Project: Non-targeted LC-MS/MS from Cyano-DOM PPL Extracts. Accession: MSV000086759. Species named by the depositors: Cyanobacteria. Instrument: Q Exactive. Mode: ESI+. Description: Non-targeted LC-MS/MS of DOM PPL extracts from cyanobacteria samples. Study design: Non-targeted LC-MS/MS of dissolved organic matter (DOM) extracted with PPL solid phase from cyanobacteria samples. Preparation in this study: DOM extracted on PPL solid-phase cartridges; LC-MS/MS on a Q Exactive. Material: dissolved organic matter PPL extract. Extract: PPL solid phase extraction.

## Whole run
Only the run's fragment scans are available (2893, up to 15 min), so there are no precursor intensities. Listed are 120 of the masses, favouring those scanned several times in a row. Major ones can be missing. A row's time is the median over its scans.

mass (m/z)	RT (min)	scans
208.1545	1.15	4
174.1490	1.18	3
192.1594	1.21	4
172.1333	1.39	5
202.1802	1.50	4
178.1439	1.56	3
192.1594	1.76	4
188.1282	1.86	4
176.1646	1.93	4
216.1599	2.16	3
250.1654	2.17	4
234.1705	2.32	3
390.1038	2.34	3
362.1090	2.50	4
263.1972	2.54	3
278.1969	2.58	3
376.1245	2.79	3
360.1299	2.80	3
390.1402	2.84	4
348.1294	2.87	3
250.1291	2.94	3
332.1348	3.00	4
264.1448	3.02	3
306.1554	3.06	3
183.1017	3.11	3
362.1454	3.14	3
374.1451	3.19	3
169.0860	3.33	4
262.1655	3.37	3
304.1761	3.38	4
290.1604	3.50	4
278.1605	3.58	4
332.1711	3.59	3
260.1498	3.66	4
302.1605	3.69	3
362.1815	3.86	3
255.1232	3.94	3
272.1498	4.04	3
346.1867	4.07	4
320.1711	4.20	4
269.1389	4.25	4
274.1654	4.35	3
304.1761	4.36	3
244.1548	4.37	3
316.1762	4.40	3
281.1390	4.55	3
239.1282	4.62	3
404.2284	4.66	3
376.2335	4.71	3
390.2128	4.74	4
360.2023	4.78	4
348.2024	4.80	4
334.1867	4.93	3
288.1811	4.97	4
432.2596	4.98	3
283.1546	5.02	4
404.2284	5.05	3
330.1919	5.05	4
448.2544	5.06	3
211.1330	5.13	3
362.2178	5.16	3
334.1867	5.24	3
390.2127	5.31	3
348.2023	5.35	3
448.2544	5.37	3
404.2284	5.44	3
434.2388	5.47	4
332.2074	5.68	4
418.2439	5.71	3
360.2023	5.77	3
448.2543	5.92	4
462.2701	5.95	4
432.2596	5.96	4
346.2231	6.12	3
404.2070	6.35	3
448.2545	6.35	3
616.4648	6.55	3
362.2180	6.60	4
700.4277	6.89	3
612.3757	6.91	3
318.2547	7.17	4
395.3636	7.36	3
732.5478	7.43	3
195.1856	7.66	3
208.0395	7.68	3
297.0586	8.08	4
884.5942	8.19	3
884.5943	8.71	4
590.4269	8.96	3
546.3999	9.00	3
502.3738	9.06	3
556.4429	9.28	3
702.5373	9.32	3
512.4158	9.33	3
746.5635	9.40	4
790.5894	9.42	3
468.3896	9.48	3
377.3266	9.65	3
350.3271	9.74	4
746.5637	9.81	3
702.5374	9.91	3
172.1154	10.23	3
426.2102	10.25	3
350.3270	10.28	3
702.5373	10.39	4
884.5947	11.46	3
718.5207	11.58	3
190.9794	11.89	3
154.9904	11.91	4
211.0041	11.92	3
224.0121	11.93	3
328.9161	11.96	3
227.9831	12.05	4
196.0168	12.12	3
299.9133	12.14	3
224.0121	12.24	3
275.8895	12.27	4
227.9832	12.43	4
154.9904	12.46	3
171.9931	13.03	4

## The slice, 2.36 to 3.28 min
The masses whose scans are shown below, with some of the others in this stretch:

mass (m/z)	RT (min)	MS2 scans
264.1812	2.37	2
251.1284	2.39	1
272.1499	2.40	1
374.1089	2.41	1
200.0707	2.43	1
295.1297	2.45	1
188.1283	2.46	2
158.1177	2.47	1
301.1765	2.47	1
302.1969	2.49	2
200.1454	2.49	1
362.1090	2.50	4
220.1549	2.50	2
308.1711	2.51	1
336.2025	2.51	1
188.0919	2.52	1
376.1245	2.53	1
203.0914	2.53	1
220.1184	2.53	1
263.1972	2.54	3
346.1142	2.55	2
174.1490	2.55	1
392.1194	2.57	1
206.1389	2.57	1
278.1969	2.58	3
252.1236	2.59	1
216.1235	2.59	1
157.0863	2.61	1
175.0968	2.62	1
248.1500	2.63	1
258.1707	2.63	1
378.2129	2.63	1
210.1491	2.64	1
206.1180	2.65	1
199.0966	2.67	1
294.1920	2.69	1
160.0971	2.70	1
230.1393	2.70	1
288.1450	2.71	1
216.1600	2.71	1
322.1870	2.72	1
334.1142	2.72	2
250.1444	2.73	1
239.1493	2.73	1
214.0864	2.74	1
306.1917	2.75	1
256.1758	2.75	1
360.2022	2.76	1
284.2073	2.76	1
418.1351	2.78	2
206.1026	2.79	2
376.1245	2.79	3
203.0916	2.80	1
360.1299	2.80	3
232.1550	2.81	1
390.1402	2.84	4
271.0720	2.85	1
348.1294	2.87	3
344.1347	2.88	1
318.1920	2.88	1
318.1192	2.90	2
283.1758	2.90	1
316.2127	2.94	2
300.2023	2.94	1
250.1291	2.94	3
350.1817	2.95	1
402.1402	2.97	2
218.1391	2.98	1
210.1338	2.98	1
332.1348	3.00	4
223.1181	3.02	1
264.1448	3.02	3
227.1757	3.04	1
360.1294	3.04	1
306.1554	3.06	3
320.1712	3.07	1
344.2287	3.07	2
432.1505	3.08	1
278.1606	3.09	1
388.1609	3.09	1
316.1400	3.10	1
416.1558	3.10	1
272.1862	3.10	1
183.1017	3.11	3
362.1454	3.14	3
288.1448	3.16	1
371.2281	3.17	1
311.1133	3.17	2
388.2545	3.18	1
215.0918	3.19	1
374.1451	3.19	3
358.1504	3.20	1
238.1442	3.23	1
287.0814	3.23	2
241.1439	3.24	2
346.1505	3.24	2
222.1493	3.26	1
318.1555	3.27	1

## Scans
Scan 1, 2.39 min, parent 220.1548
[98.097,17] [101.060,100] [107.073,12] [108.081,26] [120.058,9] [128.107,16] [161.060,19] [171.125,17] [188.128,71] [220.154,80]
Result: C10H22NO4+; most likely C10H21NO4 as [M+H]+. No structure assigned. (p = 0.86).
Fragment ions: 98.097: C6H12N+; 101.060: C5H9O2+; 107.073: C7H9N+•; 108.081: C7H10N+; 128.107: C7H14NO+; 188.128: C9H18NO3+; 220.154: C10H22NO4+ (precursor)

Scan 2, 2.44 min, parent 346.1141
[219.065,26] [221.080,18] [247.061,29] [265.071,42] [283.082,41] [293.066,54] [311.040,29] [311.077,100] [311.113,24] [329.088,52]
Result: C14H20NO9+; most likely C14H16O9 as [M+NH4]+. No structure assigned. (p = 0.95).
Fragment ions: 219.065: C12H11O4+; 221.080: C12H13O4+; 247.061: C13H11O5+; 265.071: C13H13O6+; 283.082: C13H15O7+; 293.066: C14H13O7+; 311.077: C14H15O8+; 329.088: C14H17O9+

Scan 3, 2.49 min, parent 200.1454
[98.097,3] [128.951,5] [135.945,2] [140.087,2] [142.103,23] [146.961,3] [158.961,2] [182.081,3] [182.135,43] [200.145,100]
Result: Neutral formula C9H18BNO3 ([M+H]+); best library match Triisopropanolamine borate, SMILES CC1CN2CC(C)OB(O1)OC(C)C2. Stereochemistry is not determined.

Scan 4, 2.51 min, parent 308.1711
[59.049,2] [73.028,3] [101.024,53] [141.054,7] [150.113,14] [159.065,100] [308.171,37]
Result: Best ion formula, uncertain: C13H26NO7+. (p = 0.85).
Fragment ions: 101.024: C4H5O3+; 141.054: C7H9O3+; 150.113: C6H16NO3+; 159.065: C7H11O4+; 308.171: C13H26NO7+ (precursor)

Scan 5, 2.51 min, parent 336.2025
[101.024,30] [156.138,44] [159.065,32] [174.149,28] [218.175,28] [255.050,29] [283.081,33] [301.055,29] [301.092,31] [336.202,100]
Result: Mass differences fit C6H10O5 to 174.149, C6H12O6 to 156.138. Small ions: 174.149 C9H20NO2+, 156.138 C9H18NO+, 101.024 C4H5O3+. No confident formula. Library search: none.

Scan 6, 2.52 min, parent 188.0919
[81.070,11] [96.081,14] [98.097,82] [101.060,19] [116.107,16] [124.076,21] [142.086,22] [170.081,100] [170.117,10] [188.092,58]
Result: C8H14NO4+; most likely C8H13NO4 as [M+H]+. No structure assigned. (p = 0.86).
Fragment ions: 81.070: C6H9+; 96.081: C6H10N+; 98.097: C6H12N+; 101.060: C5H9O2+; 116.107: C6H14NO+; 124.076: C7H10NO+; 142.086: C7H12NO2+; 170.081: C8H12NO3+; 188.092: C8H14NO4+ (precursor)

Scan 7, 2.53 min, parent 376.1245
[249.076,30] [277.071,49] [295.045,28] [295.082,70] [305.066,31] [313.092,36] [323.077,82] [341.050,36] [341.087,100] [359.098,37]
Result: C15H22NO10+; most likely C15H18O10 as [M+NH4]+. No structure assigned. (p = 0.97).
Fragment ions: 249.076: C13H13O5+; 277.071: C14H13O6+; 295.045: C13H11O8+; 295.082: C14H15O7+; 305.066: C15H13O7+; 313.092: C14H17O8+; 323.077: C15H15O8+; 341.087: C15H17O9+; 359.098: C15H19O10+

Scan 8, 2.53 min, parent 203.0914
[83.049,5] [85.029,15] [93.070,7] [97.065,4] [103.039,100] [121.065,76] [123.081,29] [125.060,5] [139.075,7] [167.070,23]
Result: Composition C9H15O5+; not identified further. Another ion of the same compound would help confirm this. (p = 0.97).
Fragment ions: 83.049: C5H7O+; 85.029: C4H5O2+; 93.070: C7H9+; 97.065: C6H9O+; 103.039: C4H7O3+; 121.065: C8H9O+; 123.081: C8H11O+; 125.060: C7H9O2+; 139.075: C8H11O2+; 167.070: C9H11O3+

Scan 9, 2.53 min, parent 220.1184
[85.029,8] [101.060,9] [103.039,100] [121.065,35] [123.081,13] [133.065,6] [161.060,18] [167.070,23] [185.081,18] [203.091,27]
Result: Composition C9H18NO5+; not identified further. (p = 1.00).
Fragment ions: 85.029: C4H5O2+; 101.060: C5H9O2+; 103.039: C4H7O3+; 121.065: C8H9O+; 123.081: C8H11O+; 167.070: C9H11O3+; 185.081: C9H13O4+; 203.091: C9H15O5+

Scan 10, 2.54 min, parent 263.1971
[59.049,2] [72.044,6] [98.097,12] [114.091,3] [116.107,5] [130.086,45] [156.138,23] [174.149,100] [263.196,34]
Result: C12H27N2O4+; most likely C12H26N2O4 as [M+H]+. No structure assigned. (p = 0.98).
Fragment ions: 72.044: C3H6NO+; 98.097: C6H12N+; 116.107: C6H14NO+; 130.086: C6H12NO2+; 156.138: C9H18NO+; 174.149: C9H20NO2+; 263.196: C12H27N2O4+ (precursor)

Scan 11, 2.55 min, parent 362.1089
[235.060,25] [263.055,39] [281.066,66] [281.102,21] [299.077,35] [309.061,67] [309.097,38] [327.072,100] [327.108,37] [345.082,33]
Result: Composition C14H20NO10+; not identified further. (p = 1.00).
Fragment ions: 235.060: C12H11O5+; 263.055: C13H11O6+; 281.066: C13H13O7+; 299.077: C13H15O8+; 309.061: C14H13O8+; 327.072: C14H15O9+; 345.082: C14H17O10+

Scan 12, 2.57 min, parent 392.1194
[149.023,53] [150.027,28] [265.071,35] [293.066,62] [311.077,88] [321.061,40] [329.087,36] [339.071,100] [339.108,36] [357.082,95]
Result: C15H22NO11+; most likely C15H18O11 as [M+NH4]+. No structure assigned. (p = 0.90).
Fragment ions: 149.023: C8H5O3+; 265.071: C13H13O6+; 293.066: C14H13O7+; 311.077: C14H15O8+; 321.061: C15H13O8+; 329.087: C14H17O9+; 339.071: C15H15O9+; 357.082: C15H17O10+

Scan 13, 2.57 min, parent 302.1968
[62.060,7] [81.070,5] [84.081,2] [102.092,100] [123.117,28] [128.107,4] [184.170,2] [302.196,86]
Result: C15H28NO5+; most likely C15H27NO5 as [M+H]+. No structure assigned. (p = 0.99).
Fragment ions: 62.060: C2H8NO+; 81.070: C6H9+; 102.092: C5H12NO+; 123.117: C9H15+; 302.196: C15H28NO5+ (precursor)
Candidates for C15H27NO5 [M+H]+, with the chance of each: 0.54 CC1(C)CC(OC(=O)CCC(=O)O)CC(C)(C)N1CCO; 0.05 CC1(C)CC(O)CC(C)(C)N1CCOC(=O)CCC(=O)O; 0.04 CCON1C(C)(C)CC(OC(=O)CCC(=O)O)CC1(C)C; 0.03 CC(O)N1C(C)(C)CC(OC(=O)CCC(=O)O)CC1(C)C; 0.34 other

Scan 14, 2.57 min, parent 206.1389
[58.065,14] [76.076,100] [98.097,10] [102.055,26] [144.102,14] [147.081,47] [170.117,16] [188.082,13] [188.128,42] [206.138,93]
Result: [M+H]+ of C9H19NO4; a weak lead is Dexpanthenol, CC(C)(CO)C(O)C(=O)NCCCO or something close to it. (p = 0.62).
Fragment ions: 58.065: C3H8N+; 76.076: C3H10NO+; 98.097: C6H12N+; 102.055: C4H8NO2+; 144.102: C7H14NO2+; 170.117: C9H16NO2+; 188.128: C9H18NO3+; 206.138: C9H20NO4+ (precursor)

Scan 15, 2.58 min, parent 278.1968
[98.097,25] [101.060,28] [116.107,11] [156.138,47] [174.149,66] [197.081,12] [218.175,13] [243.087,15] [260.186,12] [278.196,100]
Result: C13H28NO5+; most likely C13H27NO5 as [M+H]+. No structure assigned. (p = 0.70).
Fragment ions: 98.097: C6H12N+; 101.060: C5H9O2+; 116.107: C6H14NO+; 156.138: C9H18NO+; 174.149: C9H20NO2+; 218.175: C11H24NO3+; 260.186: C13H26NO4+; 278.196: C13H28NO5+ (precursor)

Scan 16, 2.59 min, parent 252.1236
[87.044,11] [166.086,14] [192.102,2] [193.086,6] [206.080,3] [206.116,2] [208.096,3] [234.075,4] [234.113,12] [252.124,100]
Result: Composition C13H18NO4+; not identified further. (p = 1.00).
Fragment ions: 87.044: C4H7O2+; 166.086: C9H12NO2+; 192.102: C11H14NO2+; 193.086: C11H13O3+; 206.080: C11H12NO3+; 208.096: C11H14NO3+; 234.113: C13H16NO3+; 252.124: C13H18NO4+ (precursor)

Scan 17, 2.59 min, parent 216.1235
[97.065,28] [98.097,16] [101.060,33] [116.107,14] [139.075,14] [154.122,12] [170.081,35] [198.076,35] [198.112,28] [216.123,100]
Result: C10H18NO4+; most likely C10H17NO4 as [M+H]+. No structure assigned. (p = 0.86).
Fragment ions: 97.065: C6H9O+; 98.097: C6H12N+; 101.060: C5H9O2+; 116.107: C6H14NO+; 139.075: C8H11O2+; 154.122: C9H16NO+; 170.081: C8H12NO3+; 198.112: C10H16NO3+; 216.123: C10H18NO4+ (precursor)

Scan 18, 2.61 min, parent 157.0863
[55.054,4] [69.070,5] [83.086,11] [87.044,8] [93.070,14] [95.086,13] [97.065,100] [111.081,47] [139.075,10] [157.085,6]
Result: Composition C8H13O3+; not identified further. (p = 1.00).
Fragment ions: 55.054: C4H7+; 69.070: C5H9+; 83.086: C6H11+; 87.044: C4H7O2+; 93.070: C7H9+; 95.086: C7H11+; 97.065: C6H9O+; 111.081: C7H11O+; 139.075: C8H11O2+; 157.085: C8H13O3+ (precursor)

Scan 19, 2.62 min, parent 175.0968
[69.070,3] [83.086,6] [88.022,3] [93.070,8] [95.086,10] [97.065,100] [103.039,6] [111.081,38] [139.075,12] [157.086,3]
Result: C8H15O4+; most likely C8H14O4 as [M+H]+. No structure assigned. (p = 0.78).
Fragment ions: 83.086: C6H11+; 93.070: C7H9+; 95.086: C7H11+; 97.065: C6H9O+; 103.039: C4H7O3+; 111.081: C7H11O+; 139.075: C8H11O2+

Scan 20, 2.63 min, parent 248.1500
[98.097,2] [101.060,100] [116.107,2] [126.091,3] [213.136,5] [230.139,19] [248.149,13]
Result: Composition C11H22NO5+; not identified further. (p = 0.99).
Fragment ions: 101.060: C5H9O2+; 230.139: C11H20NO4+; 248.149: C11H22NO5+ (precursor)

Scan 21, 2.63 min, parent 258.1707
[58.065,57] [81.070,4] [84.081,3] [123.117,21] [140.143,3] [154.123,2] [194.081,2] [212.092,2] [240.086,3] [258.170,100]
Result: C13H24NO4+; most likely C13H23NO4 as [M+H]+. No structure assigned. (p = 0.98).
Fragment ions: 58.065: C3H8N+; 81.070: C6H9+; 84.081: C5H10N+; 123.117: C9H15+; 140.143: C9H18N+; 258.170: C13H24NO4+ (precursor)
Candidates for C13H23NO4 [M+H]+, with the chance of each: 0.39 4-oxo-4-(2,2,6,6-tetramethylpiperidin-4-yl)oxybutanoic acid, CC1(C)CC(OC(=O)CCC(=O)O)CC(C)(C)N1; 0.07 COC(=O)CC(=O)OC1CC(C)(C)NC(C)(C)C1; 0.54 other

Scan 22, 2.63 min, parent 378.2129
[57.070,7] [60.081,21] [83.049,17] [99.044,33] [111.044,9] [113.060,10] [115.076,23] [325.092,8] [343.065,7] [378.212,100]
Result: Best ion formula, uncertain: C17H32NO8+. (p = 0.60).
Fragment ions: 57.070: C4H9+; 60.081: C3H10N+; 83.049: C5H7O+; 99.044: C5H7O2+; 111.044: C6H7O2+; 113.060: C6H9O2+; 115.076: C6H11O2+; 378.212: C17H32NO8+ (precursor)

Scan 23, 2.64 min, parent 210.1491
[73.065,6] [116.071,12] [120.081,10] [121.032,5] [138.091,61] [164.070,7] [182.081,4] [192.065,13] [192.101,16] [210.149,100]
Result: [M+H]+ of C12H19NO2; a weak lead is Fepradinol, CC(C)(CO)NCC(O)c1ccccc1 or something close to it. (p = 0.63).
Fragment ions: 73.065: C4H9O+; 116.071: C5H10NO2+; 120.081: C8H10N+; 138.091: C8H12NO+; 210.149: C12H20NO2+ (precursor)
Candidates for C12H19NO2 [M+H]+, with the chance of each: 0.13 Fepradinol, CC(C)(CO)NCC(O)c1ccccc1; 0.87 other

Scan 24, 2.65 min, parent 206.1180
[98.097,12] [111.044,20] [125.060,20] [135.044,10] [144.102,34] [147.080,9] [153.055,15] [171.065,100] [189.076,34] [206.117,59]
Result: Best ion formula, uncertain: C12H16NO2+. This spectrum alone may not be enough to confirm it.

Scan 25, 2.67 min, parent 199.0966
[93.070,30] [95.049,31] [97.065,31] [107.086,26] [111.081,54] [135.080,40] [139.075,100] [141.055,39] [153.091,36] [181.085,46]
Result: Composition C10H15O4+; not identified further. (p = 1.00).
Fragment ions: 93.070: C7H9+; 95.049: C6H7O+; 97.065: C6H9O+; 107.086: C8H11+; 111.081: C7H11O+; 135.080: C9H11O+; 139.075: C8H11O2+; 141.055: C7H9O3+; 153.091: C9H13O2+; 181.085: C10H13O3+

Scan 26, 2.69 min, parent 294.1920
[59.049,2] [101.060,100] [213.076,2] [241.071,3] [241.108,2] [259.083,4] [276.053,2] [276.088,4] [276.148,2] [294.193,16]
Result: Best ion formula, uncertain: C13H28NO6+. (p = 0.51).
Fragment ions: 101.060: C5H9O2+; 294.193: C13H28NO6+ (precursor)

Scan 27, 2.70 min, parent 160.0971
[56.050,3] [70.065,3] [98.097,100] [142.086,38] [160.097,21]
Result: C7H14NO3+; most likely C7H13NO3 as [M+H]+. No structure assigned. (p = 0.93).
Fragment ions: 98.097: C6H12N+; 142.086: C7H12NO2+; 160.097: C7H14NO3+ (precursor)
Candidates for C7H13NO3 [M+H]+, with the chance of each: 0.10 7-amino-3-oxoheptanoic acid, NCCCCC(=O)CC(=O)O; 0.90 other

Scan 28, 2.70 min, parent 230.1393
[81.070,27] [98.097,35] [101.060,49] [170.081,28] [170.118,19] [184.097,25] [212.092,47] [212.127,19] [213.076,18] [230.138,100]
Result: C11H20NO4+; most likely C11H19NO4 as [M+H]+. No structure assigned. (p = 0.77).
Fragment ions: 81.070: C6H9+; 98.097: C6H12N+; 101.060: C5H9O2+; 170.081: C8H12NO3+; 170.118: C9H16NO2+; 184.097: C9H14NO3+; 230.138: C11H20NO4+ (precursor)

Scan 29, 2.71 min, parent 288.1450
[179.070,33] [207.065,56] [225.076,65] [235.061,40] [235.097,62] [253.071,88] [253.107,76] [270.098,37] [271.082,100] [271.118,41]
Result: Best ion formula, uncertain: C13H22NO6+. A better scan would help confirm this. (p = 0.80).
Fragment ions: 179.070: C10H11O3+; 207.065: C11H11O4+; 225.076: C11H13O5+; 235.097: C13H15O4+; 253.107: C13H17O5+; 271.118: C13H19O6+

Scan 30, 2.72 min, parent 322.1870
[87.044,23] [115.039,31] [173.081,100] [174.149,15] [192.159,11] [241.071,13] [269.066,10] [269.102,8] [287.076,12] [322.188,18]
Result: Best ion formula, uncertain: C14H28NO7+. (p = 0.57).
Fragment ions: 87.044: C4H7O2+; 115.039: C5H7O3+; 173.081: C8H13O4+; 174.149: C9H20NO2+; 192.159: C9H22NO3+; 322.188: C14H28NO7+ (precursor)

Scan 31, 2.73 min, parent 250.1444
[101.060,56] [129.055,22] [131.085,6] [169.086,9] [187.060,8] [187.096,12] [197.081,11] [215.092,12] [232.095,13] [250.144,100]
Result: Composition C14H20NO3+; not identified further. (p = 0.98).
Fragment ions: 101.060: C5H9O2+; 129.055: C6H9O3+; 131.085: C10H11+; 169.086: C9H13O3+; 250.144: C14H20NO3+ (precursor)

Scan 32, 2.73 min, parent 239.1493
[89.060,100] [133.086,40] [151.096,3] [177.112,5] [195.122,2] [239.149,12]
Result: Composition C10H23O6+; not identified further. (p = 1.00). Likely class: Organooxygen compounds.
Fragment ions: 89.060: C4H9O2+; 133.086: C6H13O3+; 177.112: C8H17O4+; 239.149: C10H23O6+ (precursor)

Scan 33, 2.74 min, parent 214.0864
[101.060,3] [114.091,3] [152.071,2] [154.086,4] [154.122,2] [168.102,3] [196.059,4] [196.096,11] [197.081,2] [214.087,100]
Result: No confident formula. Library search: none.

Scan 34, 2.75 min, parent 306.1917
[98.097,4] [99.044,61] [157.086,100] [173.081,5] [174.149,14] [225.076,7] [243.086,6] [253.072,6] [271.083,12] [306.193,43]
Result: C14H28NO6+; most likely C14H24O6 as [M+NH4]+. No structure assigned. (p = 0.82).
Fragment ions: 99.044: C5H7O2+; 157.086: C8H13O3+; 173.081: C8H13O4+; 174.149: C9H20NO2+; 306.193: C14H28NO6+ (precursor)

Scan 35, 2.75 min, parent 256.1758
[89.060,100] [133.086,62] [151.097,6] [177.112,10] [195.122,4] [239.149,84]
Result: [M+NH4]+ of C10H22O6: pentaethylene glycol, OCCOCCOCCOCCOCCO. (p = 0.91).
Fragment ions: 89.060: C4H9O2+ (*CCOCCO); 133.086: C6H13O3+ (*CCOCCOCCO); 151.097: C6H15O4+ (*OCCOCCOCCO); 177.112: C8H17O4+ (*CCOCCOCCOCCO); 195.122: C8H19O5+ (*OCCOCCOCCOCCO); 239.149: C10H23O6+
Candidates for C10H22O6 [M+NH4]+, with the chance of each: 0.91 pentaethylene glycol, OCCOCCOCCOCCOCCO; 0.09 other

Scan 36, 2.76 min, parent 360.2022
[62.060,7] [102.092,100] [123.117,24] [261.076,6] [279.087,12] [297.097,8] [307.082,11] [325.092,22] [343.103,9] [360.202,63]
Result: C17H30NO7+; most likely C17H29NO7 as [M+H]+. No structure assigned. (p = 0.87).
Fragment ions: 62.060: C2H8NO+; 102.092: C5H12NO+; 123.117: C9H15+; 360.202: C17H30NO7+ (precursor)

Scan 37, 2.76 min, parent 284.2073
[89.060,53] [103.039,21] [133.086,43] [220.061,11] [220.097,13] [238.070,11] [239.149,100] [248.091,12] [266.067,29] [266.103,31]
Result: C12H30NO6+; most likely C12H26O6 as [M+NH4]+. No structure assigned. (p = 0.87).
Fragment ions: 89.060: C4H9O2+; 103.039: C4H7O3+; 133.086: C6H13O3+; 239.149: C10H23O6+
Candidates for C12H26O6 [M+NH4]+, with the chance of each: 0.41 3,6,9,12,15-Pentaoxaheptadecan-1-ol, CCOCCOCCOCCOCCOCCO; 0.59 other

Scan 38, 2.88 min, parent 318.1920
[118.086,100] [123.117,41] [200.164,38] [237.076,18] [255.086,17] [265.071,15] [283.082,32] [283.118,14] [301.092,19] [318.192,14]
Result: Best ion formula, uncertain: C15H28NO6+. (p = 0.57).
Fragment ions: 118.086: C5H12NO2+; 123.117: C9H15+; 200.164: C11H22NO2+; 318.192: C15H28NO6+ (precursor)

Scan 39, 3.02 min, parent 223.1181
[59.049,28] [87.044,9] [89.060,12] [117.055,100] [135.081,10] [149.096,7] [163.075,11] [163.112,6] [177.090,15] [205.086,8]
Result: Best ion formula, uncertain: C9H19O6+. Another ion of the same compound would help confirm this. (p = 0.70).
Fragment ions: 59.049: C3H7O+; 87.044: C4H7O2+; 89.060: C4H9O2+; 117.055: C5H9O3+

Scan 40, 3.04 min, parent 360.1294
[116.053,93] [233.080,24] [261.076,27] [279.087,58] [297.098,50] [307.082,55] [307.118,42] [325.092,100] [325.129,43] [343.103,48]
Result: Best ion formula, uncertain: C15H22NO9+. (p = 0.84).
Fragment ions: 233.080: C13H13O4+; 261.076: C14H13O5+; 279.087: C14H15O6+; 297.098: C14H17O7+; 307.082: C15H15O7+; 325.092: C15H17O8+; 343.103: C15H19O9+
Candidates for C15H18O9 [M+NH4]+, with the chance of each: 0.10 CC(C)(C)C1(O)CC2OC(=O)CC23C(=O)OC2(O)OC(=O)C(O)C231; 0.90 other

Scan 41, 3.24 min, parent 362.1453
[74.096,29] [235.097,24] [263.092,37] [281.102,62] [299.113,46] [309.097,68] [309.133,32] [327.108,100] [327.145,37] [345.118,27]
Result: Composition C15H24NO9+; not identified further. (p = 0.99).
Fragment ions: 235.097: C13H15O4+; 263.092: C14H15O5+; 281.102: C14H17O6+; 299.113: C14H19O7+; 309.097: C15H17O7+; 327.108: C15H19O8+; 345.118: C15H21O9+

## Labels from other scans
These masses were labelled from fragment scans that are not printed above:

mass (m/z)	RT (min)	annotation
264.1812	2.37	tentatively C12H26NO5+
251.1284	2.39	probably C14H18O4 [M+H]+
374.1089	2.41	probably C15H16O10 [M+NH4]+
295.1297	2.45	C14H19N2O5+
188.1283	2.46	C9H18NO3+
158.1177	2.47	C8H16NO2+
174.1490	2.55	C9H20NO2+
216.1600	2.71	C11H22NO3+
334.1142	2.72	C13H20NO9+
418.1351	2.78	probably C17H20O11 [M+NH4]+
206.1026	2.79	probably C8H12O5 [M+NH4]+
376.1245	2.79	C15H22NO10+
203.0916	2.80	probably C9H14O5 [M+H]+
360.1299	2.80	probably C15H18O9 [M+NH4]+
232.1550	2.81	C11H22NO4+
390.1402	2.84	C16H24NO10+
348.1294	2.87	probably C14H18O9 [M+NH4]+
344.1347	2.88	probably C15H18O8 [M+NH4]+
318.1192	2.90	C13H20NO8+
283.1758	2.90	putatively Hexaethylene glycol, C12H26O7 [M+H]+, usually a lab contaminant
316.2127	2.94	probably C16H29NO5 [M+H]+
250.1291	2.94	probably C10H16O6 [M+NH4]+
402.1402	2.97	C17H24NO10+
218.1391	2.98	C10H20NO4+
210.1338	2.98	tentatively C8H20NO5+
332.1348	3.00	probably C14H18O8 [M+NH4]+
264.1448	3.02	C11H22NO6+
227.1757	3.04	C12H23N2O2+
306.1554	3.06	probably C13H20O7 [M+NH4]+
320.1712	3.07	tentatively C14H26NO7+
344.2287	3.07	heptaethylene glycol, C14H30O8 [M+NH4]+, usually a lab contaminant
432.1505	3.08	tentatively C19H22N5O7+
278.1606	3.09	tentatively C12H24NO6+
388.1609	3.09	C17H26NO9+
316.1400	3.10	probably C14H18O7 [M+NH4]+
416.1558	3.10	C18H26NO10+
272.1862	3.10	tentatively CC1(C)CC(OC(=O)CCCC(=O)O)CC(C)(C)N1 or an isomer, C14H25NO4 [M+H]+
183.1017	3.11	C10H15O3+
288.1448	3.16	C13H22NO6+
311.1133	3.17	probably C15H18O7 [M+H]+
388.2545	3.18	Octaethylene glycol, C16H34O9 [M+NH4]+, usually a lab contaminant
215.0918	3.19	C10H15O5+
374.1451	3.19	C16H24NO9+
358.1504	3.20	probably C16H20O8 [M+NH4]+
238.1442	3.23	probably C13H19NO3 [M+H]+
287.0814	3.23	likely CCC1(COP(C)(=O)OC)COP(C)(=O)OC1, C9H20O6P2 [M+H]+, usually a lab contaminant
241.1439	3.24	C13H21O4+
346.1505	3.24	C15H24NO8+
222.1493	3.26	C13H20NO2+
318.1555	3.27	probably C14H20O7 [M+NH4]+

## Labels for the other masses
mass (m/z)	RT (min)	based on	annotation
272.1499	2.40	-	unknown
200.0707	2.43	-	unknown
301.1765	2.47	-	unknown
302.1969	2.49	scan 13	probably C15H27NO5 [M+H]+
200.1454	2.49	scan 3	putatively Triisopropanolamine borate, C9H18BNO3 [M+H]+, usually a lab contaminant
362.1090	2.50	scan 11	C14H20NO10+
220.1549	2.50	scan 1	probably C10H21NO4 [M+H]+
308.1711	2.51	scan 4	tentatively C13H26NO7+
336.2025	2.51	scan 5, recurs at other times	unknown (perhaps background, or a peak's tail)
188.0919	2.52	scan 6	probably C8H13NO4 [M+H]+
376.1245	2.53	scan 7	probably C15H18O10 [M+NH4]+
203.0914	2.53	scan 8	probably C9H15O5+
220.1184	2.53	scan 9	C9H18NO5+
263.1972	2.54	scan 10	probably C12H26N2O4 [M+H]+
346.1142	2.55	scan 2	probably C14H16O9 [M+NH4]+
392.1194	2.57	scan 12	probably C15H18O11 [M+NH4]+
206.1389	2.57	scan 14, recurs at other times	tentatively Dexpanthenol or an isomer, C9H19NO4 [M+H]+ (perhaps background, or a peak's tail)
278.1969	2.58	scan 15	probably C13H27NO5 [M+H]+
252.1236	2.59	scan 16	C13H18NO4+
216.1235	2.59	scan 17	probably C10H17NO4 [M+H]+
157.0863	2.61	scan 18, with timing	probably [M+H-H2O]+ of the molecule that gives 175.0968 (C8H14O4)
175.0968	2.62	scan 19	probably C8H14O4 [M+H]+
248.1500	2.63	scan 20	C11H22NO5+
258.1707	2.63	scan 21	probably C13H23NO4 [M+H]+
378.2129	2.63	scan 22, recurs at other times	tentatively C17H32NO8+ (perhaps background, or a peak's tail)
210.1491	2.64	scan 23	tentatively Fepradinol or an isomer, C12H19NO2 [M+H]+
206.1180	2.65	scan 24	tentatively C12H16NO2+
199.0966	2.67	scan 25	C10H15O4+
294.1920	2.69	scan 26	tentatively C13H28NO6+
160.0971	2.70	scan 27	probably C7H13NO3 [M+H]+
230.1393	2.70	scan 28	probably C11H19NO4 [M+H]+
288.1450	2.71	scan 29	tentatively C13H22NO6+
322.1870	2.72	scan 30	tentatively C14H28NO7+
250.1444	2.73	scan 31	C14H20NO3+
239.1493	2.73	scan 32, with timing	probably [M+H]+ of the molecule that gives 256.1758 (pentaethylene glycol), usually a lab contaminant
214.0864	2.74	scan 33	unknown
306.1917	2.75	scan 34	probably C14H24O6 [M+NH4]+
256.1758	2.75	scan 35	pentaethylene glycol, C10H22O6 [M+NH4]+, usually a lab contaminant
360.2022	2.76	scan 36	probably C17H29NO7 [M+H]+
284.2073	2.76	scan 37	probably C12H26O6 [M+NH4]+
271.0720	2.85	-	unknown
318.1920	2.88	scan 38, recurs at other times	tentatively C15H28NO6+ (perhaps background, or a peak's tail)
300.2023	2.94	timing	probably [M+NH4]+ of the molecule that gives 283.1758 (putatively Hexaethylene glycol), usually a lab contaminant
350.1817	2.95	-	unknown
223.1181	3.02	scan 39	tentatively C9H19O6+
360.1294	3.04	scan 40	tentatively C15H22NO9+
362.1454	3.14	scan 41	C15H24NO9+
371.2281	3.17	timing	probably [M+H]+ of the molecule that gives 388.2545 (Octaethylene glycol), usually a lab contaminant

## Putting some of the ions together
- At 2.62 min, 2 masses probably come from one molecule, C8H14O4: 175.0968 [M+H]+ and 157.0863 [M+H-H2O]+.
- At 2.75 min, 2 masses probably come from one molecule, pentaethylene glycol (C10H22O6), usually a lab contaminant: 256.1758 [M+NH4]+ and 239.1493 [M+H]+.
- At 2.90 min, 2 masses probably come from one molecule, putatively Hexaethylene glycol (C12H26O7), usually a lab contaminant: 283.1758 [M+H]+ and 300.2023 [M+NH4]+.
- At 3.18 min, 2 masses probably come from one molecule, Octaethylene glycol (C16H34O9), usually a lab contaminant: 388.2545 [M+NH4]+ and 371.2281 [M+H]+.